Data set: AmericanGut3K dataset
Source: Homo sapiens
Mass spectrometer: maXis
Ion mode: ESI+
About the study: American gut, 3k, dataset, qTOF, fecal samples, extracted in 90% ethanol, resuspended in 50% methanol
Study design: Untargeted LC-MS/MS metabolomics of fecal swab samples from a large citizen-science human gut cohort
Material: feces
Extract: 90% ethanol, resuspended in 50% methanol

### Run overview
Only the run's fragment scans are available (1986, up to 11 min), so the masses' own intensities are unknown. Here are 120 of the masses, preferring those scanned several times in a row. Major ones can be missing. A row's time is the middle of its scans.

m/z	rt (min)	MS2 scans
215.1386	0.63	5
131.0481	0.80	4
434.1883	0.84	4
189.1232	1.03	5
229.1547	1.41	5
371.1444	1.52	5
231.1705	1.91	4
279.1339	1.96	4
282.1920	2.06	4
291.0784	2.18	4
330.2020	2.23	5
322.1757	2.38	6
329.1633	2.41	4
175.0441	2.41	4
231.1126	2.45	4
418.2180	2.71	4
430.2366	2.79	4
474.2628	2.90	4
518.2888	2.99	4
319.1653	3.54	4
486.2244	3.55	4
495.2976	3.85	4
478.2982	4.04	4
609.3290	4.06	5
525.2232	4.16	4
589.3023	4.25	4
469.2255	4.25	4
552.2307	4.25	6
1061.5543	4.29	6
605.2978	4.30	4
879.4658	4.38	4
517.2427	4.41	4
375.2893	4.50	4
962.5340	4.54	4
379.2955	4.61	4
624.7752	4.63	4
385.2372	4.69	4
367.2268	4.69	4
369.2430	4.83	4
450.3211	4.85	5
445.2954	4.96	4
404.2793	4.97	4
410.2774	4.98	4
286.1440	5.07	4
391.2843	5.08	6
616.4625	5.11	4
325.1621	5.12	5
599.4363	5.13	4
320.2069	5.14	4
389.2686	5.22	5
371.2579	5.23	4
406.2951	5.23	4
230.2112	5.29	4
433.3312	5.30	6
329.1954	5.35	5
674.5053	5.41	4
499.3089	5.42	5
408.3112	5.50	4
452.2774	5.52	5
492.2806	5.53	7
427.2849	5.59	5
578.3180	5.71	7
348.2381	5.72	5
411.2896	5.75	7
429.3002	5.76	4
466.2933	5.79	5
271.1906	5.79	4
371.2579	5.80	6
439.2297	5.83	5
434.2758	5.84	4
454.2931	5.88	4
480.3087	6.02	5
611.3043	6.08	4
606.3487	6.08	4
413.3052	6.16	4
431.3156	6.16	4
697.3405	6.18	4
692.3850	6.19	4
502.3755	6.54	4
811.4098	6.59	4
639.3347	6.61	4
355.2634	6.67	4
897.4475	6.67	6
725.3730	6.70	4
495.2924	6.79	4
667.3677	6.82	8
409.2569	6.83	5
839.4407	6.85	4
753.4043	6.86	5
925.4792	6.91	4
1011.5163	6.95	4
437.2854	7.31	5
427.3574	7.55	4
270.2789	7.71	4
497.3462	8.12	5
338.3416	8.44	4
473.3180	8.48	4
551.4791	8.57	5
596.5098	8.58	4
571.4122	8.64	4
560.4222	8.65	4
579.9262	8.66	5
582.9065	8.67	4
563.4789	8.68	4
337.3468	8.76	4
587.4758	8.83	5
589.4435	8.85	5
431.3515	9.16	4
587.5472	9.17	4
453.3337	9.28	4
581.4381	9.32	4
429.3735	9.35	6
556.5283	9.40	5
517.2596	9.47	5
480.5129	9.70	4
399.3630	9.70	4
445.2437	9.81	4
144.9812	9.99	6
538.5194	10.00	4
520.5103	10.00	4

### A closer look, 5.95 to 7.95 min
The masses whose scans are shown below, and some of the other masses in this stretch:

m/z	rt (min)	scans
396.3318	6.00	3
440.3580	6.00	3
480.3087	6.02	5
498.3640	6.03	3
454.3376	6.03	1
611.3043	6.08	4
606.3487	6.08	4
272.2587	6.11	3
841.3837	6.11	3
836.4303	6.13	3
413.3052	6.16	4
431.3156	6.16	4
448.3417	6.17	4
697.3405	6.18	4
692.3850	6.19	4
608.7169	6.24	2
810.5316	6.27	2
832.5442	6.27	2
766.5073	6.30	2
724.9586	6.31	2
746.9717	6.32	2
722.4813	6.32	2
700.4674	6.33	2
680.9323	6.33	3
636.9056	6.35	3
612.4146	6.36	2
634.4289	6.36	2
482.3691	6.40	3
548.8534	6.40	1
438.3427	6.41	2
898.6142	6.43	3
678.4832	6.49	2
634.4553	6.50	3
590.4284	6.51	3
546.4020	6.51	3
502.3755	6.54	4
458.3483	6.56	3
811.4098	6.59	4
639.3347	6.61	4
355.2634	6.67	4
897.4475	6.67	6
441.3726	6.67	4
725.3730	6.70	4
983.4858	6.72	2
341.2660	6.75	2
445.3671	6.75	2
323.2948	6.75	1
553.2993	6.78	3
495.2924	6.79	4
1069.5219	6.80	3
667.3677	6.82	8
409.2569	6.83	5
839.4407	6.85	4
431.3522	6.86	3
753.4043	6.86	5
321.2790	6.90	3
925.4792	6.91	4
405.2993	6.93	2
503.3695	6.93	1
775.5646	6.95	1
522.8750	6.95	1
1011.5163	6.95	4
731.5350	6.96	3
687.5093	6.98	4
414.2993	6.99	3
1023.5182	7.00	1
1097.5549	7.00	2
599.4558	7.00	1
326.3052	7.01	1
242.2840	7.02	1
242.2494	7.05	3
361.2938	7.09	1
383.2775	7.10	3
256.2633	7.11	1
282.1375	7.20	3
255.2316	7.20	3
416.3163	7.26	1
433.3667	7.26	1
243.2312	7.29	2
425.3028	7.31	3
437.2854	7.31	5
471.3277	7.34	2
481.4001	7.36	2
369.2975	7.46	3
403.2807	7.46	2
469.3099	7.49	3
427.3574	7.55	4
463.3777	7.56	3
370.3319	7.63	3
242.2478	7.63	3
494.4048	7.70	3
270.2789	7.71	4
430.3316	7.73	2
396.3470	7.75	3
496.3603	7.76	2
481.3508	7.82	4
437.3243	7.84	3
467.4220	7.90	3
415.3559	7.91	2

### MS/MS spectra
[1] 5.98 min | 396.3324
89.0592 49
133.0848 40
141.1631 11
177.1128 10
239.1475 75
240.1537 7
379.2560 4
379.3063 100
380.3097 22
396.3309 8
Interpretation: Tentatively 2-[2-[2-[2-(2-decoxyethoxy)ethoxy]ethoxy]ethoxy]ethanol, CCCCCCCCCCOCCOCCOCCOCCOCCO or a related isomer (C20H42O6, [M+NH4]+). Likely class: Organooxygen compounds.
Peak formulas, by exact mass: 396.3309 C20H46NO6+ precursor | 379.3063 C20H43O6+ | 239.1475 C10H23O6+ | 177.1128 C8H17O4+ | 141.1631 C10H21+ | 133.0848 C6H13O3+ | 89.0592 C4H9O2+

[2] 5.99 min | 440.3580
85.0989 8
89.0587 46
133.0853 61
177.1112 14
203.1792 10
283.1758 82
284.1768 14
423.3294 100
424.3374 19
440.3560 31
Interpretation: Tentatively CCCCCCCCCCOCCOCCOCCOCCOCCOCCO or a related isomer (C22H46O7, [M+NH4]+). Likely class: Organooxygen compounds.
Peak formulas, by exact mass: 440.3560 C22H50NO7+ precursor | 423.3294 C22H47O7+ | 283.1758 C12H27O7+ | 203.1792 C15H23+ | 177.1112 C8H17O4+ | 133.0853 C6H13O3+ | 89.0587 C4H9O2+

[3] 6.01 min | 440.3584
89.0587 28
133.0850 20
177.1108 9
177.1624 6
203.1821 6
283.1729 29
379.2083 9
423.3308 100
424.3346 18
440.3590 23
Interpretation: Tentatively CCCCCCCCCCOCCOCCOCCOCCOCCOCCO or a related isomer (C22H46O7, [M+NH4]+). Likely class: Organooxygen compounds.
Peak formulas, by exact mass: 440.3590 C22H50NO7+ precursor | 423.3308 C22H47O7+ | 283.1729 C12H27O7+ | 177.1624 C13H21+ | 177.1108 C8H17O4+ | 133.0850 C6H13O3+ | 89.0587 C4H9O2+

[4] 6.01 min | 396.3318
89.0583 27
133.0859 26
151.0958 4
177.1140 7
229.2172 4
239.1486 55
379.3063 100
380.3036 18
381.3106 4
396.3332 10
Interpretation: Tentatively 2-[2-[2-[2-(2-decoxyethoxy)ethoxy]ethoxy]ethoxy]ethanol, CCCCCCCCCCOCCOCCOCCOCCOCCO or a related isomer (C20H42O6, [M+NH4]+). Likely class: Organooxygen compounds.
Ranked candidates for C20H42O6 [M+NH4]+: 2-[2-[2-[2-(2-decoxyethoxy)ethoxy]ethoxy]ethoxy]ethanol, CCCCCCCCCCOCCOCCOCCOCCOCCO: 0.35 | CC(C)CCCCCCCOCCOCCOCCOCCOCCO: 0.11 | CCCCCCC(C)CCOCCOCCOCCOCCOCCO: 0.05 | CCCCC(C)CCCCOCCOCCOCCOCCOCCO: 0.05 | CCCCCCCC(C)COCCOCCOCCOCCOCCO: 0.05 | none of these: 0.39
Peak formulas, by exact mass: 396.3332 C20H46NO6+ precursor | 379.3063 C20H43O6+ | 239.1486 C10H23O6+ | 133.0859 C6H13O3+

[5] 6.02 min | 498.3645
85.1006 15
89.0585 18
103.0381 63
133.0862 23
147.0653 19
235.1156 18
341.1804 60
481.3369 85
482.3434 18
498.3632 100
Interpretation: Likely CCCCCCCCCCOCCOCCOCCOCCOCCOCCOCC(=O)O or a close isomer (C24H48O9, [M+NH4]+). Likely class: Carboxylic acids and derivatives.
Peak formulas, by exact mass: 498.3632 C24H52NO9+ precursor | 481.3369 C24H49O9+ | 341.1804 C14H29O9+ | 235.1156 C10H19O6+ | 147.0653 C6H11O4+ | 133.0862 C6H13O3+ | 103.0381 C4H7O3+ | 85.1006 C6H13+

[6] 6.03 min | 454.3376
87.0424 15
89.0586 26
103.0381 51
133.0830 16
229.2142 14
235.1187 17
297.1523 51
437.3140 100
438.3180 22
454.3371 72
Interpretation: Low-mass fragments fit 103.0381 C4H7O3+, 89.0586 C4H9O2+. Possible markers: 89.0586 (polyethylene glycol unit). No formula scored well. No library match.

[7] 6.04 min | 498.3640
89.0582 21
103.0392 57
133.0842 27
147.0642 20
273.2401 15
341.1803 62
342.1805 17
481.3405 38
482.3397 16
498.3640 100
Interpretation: Low-mass fragments fit 103.0392 C4H7O3+. No formula scored well. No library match.

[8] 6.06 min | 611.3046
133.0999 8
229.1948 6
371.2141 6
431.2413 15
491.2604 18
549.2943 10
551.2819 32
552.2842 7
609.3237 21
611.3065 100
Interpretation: Best ion formula, uncertain: C29H48NaO12+. A better scan would help confirm this.
Peak formulas, by exact mass: 611.3065 C29H48NaO12+ precursor | 551.2819 C27H44NaO10+ | 431.2413 C23H36NaO6+ | 229.1948 C17H25+ | 133.0999 C10H13+

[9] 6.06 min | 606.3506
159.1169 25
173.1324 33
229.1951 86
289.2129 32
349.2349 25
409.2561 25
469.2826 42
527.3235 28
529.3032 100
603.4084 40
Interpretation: Best ion formula, uncertain: C29H52NO12+. A better scan would help confirm this.
Peak formulas, by exact mass: 527.3235 C28H47O9+ | 469.2826 C28H39NO5+• | 409.2561 C23H37O6+ | 349.2349 C21H33O4+ | 229.1951 C17H25+ | 173.1324 C13H17+ | 159.1169 C12H15+

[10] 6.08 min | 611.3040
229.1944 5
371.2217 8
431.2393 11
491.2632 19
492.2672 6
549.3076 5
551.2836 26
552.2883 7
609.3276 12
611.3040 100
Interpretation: Best ion formula, uncertain: C29H48NaO12+. A better scan would help confirm this.
Peak formulas, by exact mass: 611.3040 C29H48NaO12+ precursor | 431.2393 C23H36NaO6+ | 229.1944 C17H25+

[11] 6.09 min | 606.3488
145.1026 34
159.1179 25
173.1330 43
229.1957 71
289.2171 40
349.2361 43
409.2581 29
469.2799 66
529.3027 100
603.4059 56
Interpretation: Best ion formula, uncertain: C29H52NO12+. A better scan would help confirm this.
Peak formulas, by exact mass: 529.3027 C27H45O10+ | 469.2799 C25H41O8+ | 409.2581 C23H37O6+ | 349.2361 C21H33O4+ | 289.2171 C19H29O2+ | 229.1957 C17H25+ | 173.1330 C13H17+

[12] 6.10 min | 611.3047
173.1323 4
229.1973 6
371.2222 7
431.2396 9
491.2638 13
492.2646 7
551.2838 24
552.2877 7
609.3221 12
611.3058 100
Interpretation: Best ion formula, uncertain: C29H48NaO12+. A better scan would help confirm this.
Peak formulas, by exact mass: 611.3058 C29H48NaO12+ precursor | 491.2638 C27H39O8+ | 431.2396 C23H36NaO6+ | 173.1323 C13H17+

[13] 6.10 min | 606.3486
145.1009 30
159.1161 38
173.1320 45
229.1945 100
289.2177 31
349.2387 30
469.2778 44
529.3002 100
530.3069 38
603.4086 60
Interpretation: Best ion formula, uncertain: C29H52NO12+. A better scan would help confirm this.
Peak formulas, by exact mass: 530.3069 C27H46O10+• | 529.3002 C27H45O10+ | 469.2778 C25H41O8+ | 349.2387 C21H33O4+ | 229.1945 C17H25+ | 173.1320 C13H17+ | 159.1161 C12H15+ | 145.1009 C11H13+

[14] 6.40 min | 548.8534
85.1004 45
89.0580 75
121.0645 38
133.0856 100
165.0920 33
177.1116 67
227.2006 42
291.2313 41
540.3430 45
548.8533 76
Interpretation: Low-mass fragments fit 85.1004 C6H13+. No formula scored well. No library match.

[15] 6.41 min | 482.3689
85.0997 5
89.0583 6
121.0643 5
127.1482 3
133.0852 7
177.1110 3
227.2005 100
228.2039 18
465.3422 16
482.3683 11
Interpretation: Likely CCCCCCCCCCCC(=O)OCCOCCOCCOCCOCCOCCO or a close isomer (C24H48O8, [M+NH4]+). Likely class: Fatty Acyls.
Peak formulas, by exact mass: 482.3683 C24H52NO8+ precursor | 465.3422 C24H49O8+ | 227.2005 C14H27O2+ | 133.0852 C6H13O3+ | 121.0643 C8H9O+

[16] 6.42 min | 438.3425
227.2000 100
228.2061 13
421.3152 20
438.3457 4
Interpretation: Likely CCCCCCCCCCCC(=O)OCCOCCOCCOCCOCCO or a close isomer (C22H44O7, [M+NH4]+). Likely class: Fatty Acyls.
Peak formulas, by exact mass: 438.3457 C22H48NO7+ precursor | 421.3152 C22H45O7+ | 227.2000 C14H27O2+

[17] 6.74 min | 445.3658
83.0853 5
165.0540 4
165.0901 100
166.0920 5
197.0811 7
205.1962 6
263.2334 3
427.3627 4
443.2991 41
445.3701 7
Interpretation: Likely formula C29H48O3 ([M+H]+, ion C29H49O3+). Likely class: Prenol lipids. A better scan would help confirm this.
Ranked candidates for C29H48O3 [M+H]+: Cc1c(C)c2c(c(C)c1O)CCC(C)(CCCC(C)CCCC(C)CCCC(C)C=O)O2 (in silico): 0.07 | Cc1c(C)c2c(c(C)c1O)CC(=O)C(C)(CCCC(C)CCCC(C)CCCC(C)C)O2: 0.04 | Cc1c(C)c2c(c(C)c1O)CCC(C)(CCCC(C)CCCC(C)CCCC1(C)CO1)O2 (in silico): 0.03 | none of these: 0.86
Peak formulas, by exact mass: 445.3701 C29H49O3+ precursor | 165.0901 C10H13O2+ | 83.0853 C6H11+

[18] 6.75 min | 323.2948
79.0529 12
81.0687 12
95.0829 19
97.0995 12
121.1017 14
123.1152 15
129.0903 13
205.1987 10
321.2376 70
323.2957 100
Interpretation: Best ion formula, uncertain: C21H39O2+.

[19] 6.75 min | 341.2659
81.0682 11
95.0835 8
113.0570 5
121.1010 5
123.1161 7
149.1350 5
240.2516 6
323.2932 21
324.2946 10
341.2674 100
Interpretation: Ion formula C18H38NaO4+; adduct and structure open. Another ion of the same compound would help confirm this.

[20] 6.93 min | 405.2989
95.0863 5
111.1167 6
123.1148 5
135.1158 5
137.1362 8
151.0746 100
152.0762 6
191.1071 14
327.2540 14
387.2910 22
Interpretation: Best ion formula, uncertain: C25H41O4+.
Peak formulas, by exact mass: 387.2910 C25H39O3+ | 327.2540 C19H35O4+ | 191.1071 C12H15O2+ | 151.0746 C9H11O2+ | 135.1158 C10H15+ | 111.1167 C8H15+ | 95.0863 C7H11+

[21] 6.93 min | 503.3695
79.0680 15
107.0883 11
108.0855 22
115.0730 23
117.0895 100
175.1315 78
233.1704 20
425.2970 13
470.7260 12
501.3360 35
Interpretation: No formula scored well. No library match.

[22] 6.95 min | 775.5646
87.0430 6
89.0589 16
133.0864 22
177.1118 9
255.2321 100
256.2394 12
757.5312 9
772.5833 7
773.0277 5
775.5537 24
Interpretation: Low-mass fragments fit 133.0864 C6H13O3+, 89.0589 C4H9O2+, 87.0430 C4H7O2+. Possible markers: 133.0864 (polyethylene glycol unit), 89.0589 (polyethylene glycol unit). No formula scored well. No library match.

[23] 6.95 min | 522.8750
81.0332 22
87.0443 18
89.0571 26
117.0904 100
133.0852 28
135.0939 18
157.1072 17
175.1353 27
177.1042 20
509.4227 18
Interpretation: Low-mass fragments fit 157.1072 C6H13N4O+, 87.0443 C4H7O2+. No formula scored well. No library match.

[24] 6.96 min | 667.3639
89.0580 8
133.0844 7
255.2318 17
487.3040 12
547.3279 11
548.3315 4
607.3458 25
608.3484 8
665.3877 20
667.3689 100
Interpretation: No formula scored well. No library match.

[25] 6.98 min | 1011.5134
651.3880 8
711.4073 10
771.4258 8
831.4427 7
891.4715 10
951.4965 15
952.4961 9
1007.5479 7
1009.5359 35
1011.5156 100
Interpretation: Best ion formula, uncertain: C49H80NaO20+.
Peak formulas, by exact mass: 1011.5156 C49H80NaO20+ precursor | 771.4258 C41H64NaO12+ | 711.4073 C39H60NaO10+

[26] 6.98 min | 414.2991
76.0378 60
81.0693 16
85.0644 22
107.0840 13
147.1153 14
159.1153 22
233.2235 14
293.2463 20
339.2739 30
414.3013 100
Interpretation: Ion formula C26H40NO3+; adduct and structure open. A better scan would help confirm this.

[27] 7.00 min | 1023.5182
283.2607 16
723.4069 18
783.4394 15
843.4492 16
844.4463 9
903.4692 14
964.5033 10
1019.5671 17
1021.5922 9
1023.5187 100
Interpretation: Best ion formula, uncertain: C50H80NaO20+. A better scan would help confirm this.
Ranked candidates for C50H80O20 [M+Na]+: COC1CC(OC2C(O)CC(OC3CCC4(C)C(=CCC5(O)C4CC(OC(C)=O)C4(C)C(O)(C(C)=O)CCC54O)C3)OC2C)OC(C)C1OC1CC(OC)C(OC2OC(C)C(O)C(OC)C2O)C(C)O1: 0.10 | none of these: 0.90
Peak formulas, by exact mass: 1023.5187 C50H80NaO20+ precursor | 843.4492 C44H68NaO14+ | 783.4394 C37H67O17+ | 723.4069 C40H60NaO10+

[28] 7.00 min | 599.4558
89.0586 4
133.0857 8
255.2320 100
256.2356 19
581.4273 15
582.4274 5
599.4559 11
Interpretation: Best ion formula, uncertain: C31H65O10+. The selected precursor is its M+2 isotope peak.

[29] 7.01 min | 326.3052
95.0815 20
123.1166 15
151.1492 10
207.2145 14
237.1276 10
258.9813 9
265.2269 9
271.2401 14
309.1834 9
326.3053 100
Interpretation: Ion formula C20H40NO2+; adduct and structure open.

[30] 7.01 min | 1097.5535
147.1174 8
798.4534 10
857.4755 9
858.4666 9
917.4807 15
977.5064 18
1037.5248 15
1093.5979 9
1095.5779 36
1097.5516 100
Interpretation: Best ion formula, uncertain: C53H86NaO22+. A better scan would help confirm this.
Peak formulas, by exact mass: 1097.5516 C53H86NaO22+ precursor | 1037.5248 C51H82NaO20+ | 917.4807 C47H74NaO16+ | 147.1174 C11H15+

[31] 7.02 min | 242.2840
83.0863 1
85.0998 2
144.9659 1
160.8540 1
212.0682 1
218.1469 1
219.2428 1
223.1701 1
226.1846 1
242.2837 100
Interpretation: Ion formula C16H36N+; adduct and structure open.

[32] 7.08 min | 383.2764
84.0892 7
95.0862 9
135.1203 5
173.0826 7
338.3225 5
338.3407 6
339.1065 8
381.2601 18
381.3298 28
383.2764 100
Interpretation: Best ion formula, uncertain: C22H39O5+. A better scan would help confirm this.

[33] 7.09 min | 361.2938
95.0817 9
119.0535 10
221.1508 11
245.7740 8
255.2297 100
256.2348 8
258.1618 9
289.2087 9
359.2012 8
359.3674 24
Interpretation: Likely formula C20H40O5 ([M+H]+, ion C20H41O5+).
Ranked candidates for C20H40O5 [M+H]+: 2-[2-(2-hydroxyethoxy)ethoxy]ethyl tetradecanoate, CCCCCCCCCCCCCC(=O)OCCOCCOCCO: 0.44 | 2-[2-(2-hydroxyethoxy)ethoxy]ethyl 2-butyl-4-ethyloctanoate, CCCCC(CC)CC(CCCC)C(=O)OCCOCCOCCO: 0.05 | CCCCCCCCCCCCCCCC(=O)OC(CO)COCO: 0.04 | none of these: 0.47
Peak formulas, by exact mass: 255.2297 C16H31O2+

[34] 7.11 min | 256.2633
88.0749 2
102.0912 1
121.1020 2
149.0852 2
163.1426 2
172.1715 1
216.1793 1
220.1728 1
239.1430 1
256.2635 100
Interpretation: Best ion formula, uncertain: C16H34NO+.

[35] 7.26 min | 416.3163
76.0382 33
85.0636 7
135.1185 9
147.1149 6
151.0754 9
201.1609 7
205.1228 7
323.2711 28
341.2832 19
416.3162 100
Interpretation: Ion formula C26H42NO3+; adduct and structure open. Likely class: Steroids and steroid derivatives.
Ranked candidates for C26H43NO4 [M+H-H2O]+: Glycolithocholic acid, CC(CCC(=O)NCC(=O)O)C1CCC2C3CCC4CC(O)CCC4(C)C3CCC12C: 0.26 | none of these: 0.74
Peak formulas, by exact mass: 416.3162 C26H42NO3+ precursor | 341.2832 C24H37O+ | 323.2711 C24H35+ | 205.1228 C13H17O2+ | 151.0754 C9H11O2+ | 85.0636 C5H9O+ | 76.0382 C2H6NO2+

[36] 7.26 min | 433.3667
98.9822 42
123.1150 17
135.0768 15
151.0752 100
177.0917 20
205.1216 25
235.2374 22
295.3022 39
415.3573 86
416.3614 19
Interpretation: Ion formula C28H49O3+; adduct and structure open.
Ranked candidates for C28H48O3 [M+H]+: beta-Tocopheryl quinone, CC1=CC(=O)C(C)=C(CCC(C)(O)CCCC(C)CCCC(C)CCCC(C)C)C1=O: 0.10 | gamma-tocopherylquinone, CC1=C(C)C(=O)C(CCC(C)(O)CCCC(C)CCCC(C)CCCC(C)C)=CC1=O: 0.09 | none of these: 0.81
Peak formulas, by exact mass: 415.3573 C28H47O2+ | 205.1216 C13H17O2+ | 177.0917 C11H13O2+ | 151.0752 C9H11O2+

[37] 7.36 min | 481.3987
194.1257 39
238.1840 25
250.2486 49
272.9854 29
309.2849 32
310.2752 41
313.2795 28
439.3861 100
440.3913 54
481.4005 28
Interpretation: Mass differences fit C2H2O to 439.3861. No formula scored well. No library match.

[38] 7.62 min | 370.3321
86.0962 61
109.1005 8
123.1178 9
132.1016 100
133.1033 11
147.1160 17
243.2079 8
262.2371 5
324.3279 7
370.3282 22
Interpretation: Likely formula C22H43NO3 ([M+H]+, ion C22H44NO3+). Likely class: Carboxylic acids and derivatives.
Ranked candidates for C22H43NO3 [M+H]+: Leu-C16:0, CCCCCCCCCCCCCCCC(=O)NC(CC(C)C)C(=O)O: 0.38 | N-Palmitoyl isoleucine, CCCCCCCCCCCCCCCC(=O)NC(C(=O)O)C(C)CC: 0.15 | none of these: 0.47
Peak formulas, by exact mass: 370.3282 C22H44NO3+ precursor | 262.2371 C14H32NO3+ | 147.1160 C11H15+ | 132.1016 C6H14NO2+ | 109.1005 C8H13+ | 86.0962 C5H12N+

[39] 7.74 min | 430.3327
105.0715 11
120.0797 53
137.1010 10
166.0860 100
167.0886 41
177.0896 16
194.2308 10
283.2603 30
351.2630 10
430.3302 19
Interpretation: Ion formula C27H44NO3+; adduct and structure open.
Peak formulas, by exact mass: 430.3302 C27H44NO3+ precursor | 177.0896 C11H13O2+ | 166.0860 C9H12NO2+ | 120.0797 C8H10N+

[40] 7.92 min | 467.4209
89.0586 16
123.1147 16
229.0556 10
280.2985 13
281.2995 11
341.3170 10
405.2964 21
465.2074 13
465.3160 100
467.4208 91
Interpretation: Low-mass fragments fit 89.0586 C4H9O2+. Possible markers: 89.0586 (polyethylene glycol unit). No formula scored well. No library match.

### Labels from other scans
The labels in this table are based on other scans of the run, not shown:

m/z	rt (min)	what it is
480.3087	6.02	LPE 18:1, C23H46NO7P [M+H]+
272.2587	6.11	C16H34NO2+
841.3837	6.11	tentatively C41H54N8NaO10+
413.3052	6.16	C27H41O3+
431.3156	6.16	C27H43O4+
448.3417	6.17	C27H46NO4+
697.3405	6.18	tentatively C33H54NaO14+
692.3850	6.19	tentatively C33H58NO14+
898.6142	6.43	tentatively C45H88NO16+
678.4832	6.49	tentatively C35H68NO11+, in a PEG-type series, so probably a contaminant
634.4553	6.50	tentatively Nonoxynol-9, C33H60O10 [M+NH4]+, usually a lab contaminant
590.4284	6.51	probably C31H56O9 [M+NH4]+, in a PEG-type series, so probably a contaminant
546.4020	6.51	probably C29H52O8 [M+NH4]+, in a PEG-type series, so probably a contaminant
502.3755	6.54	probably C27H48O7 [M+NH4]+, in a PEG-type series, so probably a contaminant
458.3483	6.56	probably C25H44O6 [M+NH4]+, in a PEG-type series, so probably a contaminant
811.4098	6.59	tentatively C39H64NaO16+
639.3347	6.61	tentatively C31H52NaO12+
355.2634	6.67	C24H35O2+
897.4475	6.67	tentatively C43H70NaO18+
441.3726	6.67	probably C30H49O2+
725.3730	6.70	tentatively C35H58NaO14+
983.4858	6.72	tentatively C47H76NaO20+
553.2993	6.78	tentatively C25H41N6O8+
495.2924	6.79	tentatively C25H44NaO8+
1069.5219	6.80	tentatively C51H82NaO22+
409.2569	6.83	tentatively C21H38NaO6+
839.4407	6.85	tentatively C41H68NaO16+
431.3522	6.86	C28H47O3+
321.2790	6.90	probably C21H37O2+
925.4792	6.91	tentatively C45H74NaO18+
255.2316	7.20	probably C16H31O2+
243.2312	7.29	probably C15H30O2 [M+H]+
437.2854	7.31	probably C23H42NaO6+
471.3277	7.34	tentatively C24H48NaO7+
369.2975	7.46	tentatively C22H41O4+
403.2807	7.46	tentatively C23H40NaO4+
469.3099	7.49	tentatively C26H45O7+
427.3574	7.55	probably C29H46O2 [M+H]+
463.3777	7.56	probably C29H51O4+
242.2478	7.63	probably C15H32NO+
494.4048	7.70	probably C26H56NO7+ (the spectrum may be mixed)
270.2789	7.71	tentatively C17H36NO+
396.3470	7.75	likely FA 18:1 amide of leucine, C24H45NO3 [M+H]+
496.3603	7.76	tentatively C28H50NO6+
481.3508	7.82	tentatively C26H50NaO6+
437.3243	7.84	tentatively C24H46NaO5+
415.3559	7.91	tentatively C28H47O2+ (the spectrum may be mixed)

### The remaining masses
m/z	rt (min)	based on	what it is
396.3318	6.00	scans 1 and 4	tentatively 2-[2-[2-[2-(2-decoxyethoxy)ethoxy]ethoxy]ethoxy]ethanol or an isomer, C20H42O6 [M+NH4]+, usually a lab contaminant
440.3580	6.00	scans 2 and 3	tentatively CCCCCCCCCCOCCOCCOCCOCCOCCOCCO or an isomer, C22H46O7 [M+NH4]+, usually a lab contaminant
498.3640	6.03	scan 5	likely CCCCCCCCCCOCCOCCOCCOCCOCCOCCOCC(=O)O or an isomer, C24H48O9 [M+NH4]+, usually a lab contaminant
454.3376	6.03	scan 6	unassigned
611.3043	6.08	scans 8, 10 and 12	tentatively C29H48NaO12+
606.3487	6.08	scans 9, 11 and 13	tentatively C29H52NO12+
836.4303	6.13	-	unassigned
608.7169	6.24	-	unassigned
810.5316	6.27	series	likely an ethoxylated polymer, in a series 44.026 Da apart in neutral mass
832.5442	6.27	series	likely an ethoxylated polymer, in a series 44.026 Da apart in neutral mass
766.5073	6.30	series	likely an ethoxylated polymer, in a series 44.026 Da apart in neutral mass
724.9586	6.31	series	likely an ethoxylated polymer, in a series 44.026 Da apart in neutral mass
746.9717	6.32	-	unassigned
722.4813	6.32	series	likely an ethoxylated polymer, in a series 44.026 Da apart in neutral mass
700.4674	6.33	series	likely an ethoxylated polymer, in a series 44.026 Da apart in neutral mass
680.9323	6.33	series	likely an ethoxylated polymer, in a series 44.026 Da apart in neutral mass
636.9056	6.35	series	likely an ethoxylated polymer, in a series 44.026 Da apart in neutral mass
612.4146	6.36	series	likely an ethoxylated polymer, in a series 44.026 Da apart in neutral mass
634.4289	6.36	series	likely an ethoxylated polymer, in a series 44.026 Da apart in neutral mass
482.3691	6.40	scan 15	likely CCCCCCCCCCCC(=O)OCCOCCOCCOCCOCCOCCO or an isomer, C24H48O8 [M+NH4]+, usually a lab contaminant
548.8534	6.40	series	likely an ethoxylated polymer, in a series 44.026 Da apart in neutral mass
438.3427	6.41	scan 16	likely CCCCCCCCCCCC(=O)OCCOCCOCCOCCOCCO or an isomer, C22H44O7 [M+NH4]+, usually a lab contaminant
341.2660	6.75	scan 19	probably C18H38NaO4+
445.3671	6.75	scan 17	probably C29H48O3 [M+H]+
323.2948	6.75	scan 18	tentatively C21H39O2+
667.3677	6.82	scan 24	unassigned
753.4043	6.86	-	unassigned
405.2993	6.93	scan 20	tentatively C25H41O4+
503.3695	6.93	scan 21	unassigned
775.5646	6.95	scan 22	unassigned
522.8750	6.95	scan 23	unassigned
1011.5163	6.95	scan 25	tentatively C49H80NaO20+
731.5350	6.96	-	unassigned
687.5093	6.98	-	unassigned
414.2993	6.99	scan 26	probably C26H40NO3+
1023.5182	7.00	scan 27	tentatively C50H80NaO20+
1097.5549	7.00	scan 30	tentatively C53H86NaO22+
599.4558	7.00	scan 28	perhaps an isotope peak of C31H65O10+
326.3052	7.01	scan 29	probably C20H40NO2+
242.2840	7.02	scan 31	probably C16H36N+
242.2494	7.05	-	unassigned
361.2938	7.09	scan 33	probably C20H40O5 [M+H]+
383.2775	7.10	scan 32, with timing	tentatively C22H39O5+, though it may just be [M+Na]+ of the molecule that gives 361.2938 (C20H40O5)
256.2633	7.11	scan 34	tentatively C16H34NO+
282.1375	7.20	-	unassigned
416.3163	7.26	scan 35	C26H42NO3+
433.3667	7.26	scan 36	C28H49O3+
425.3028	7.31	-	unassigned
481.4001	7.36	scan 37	unassigned
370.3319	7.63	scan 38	probably C22H43NO3 [M+H]+
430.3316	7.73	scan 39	C27H44NO3+
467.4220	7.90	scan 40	unassigned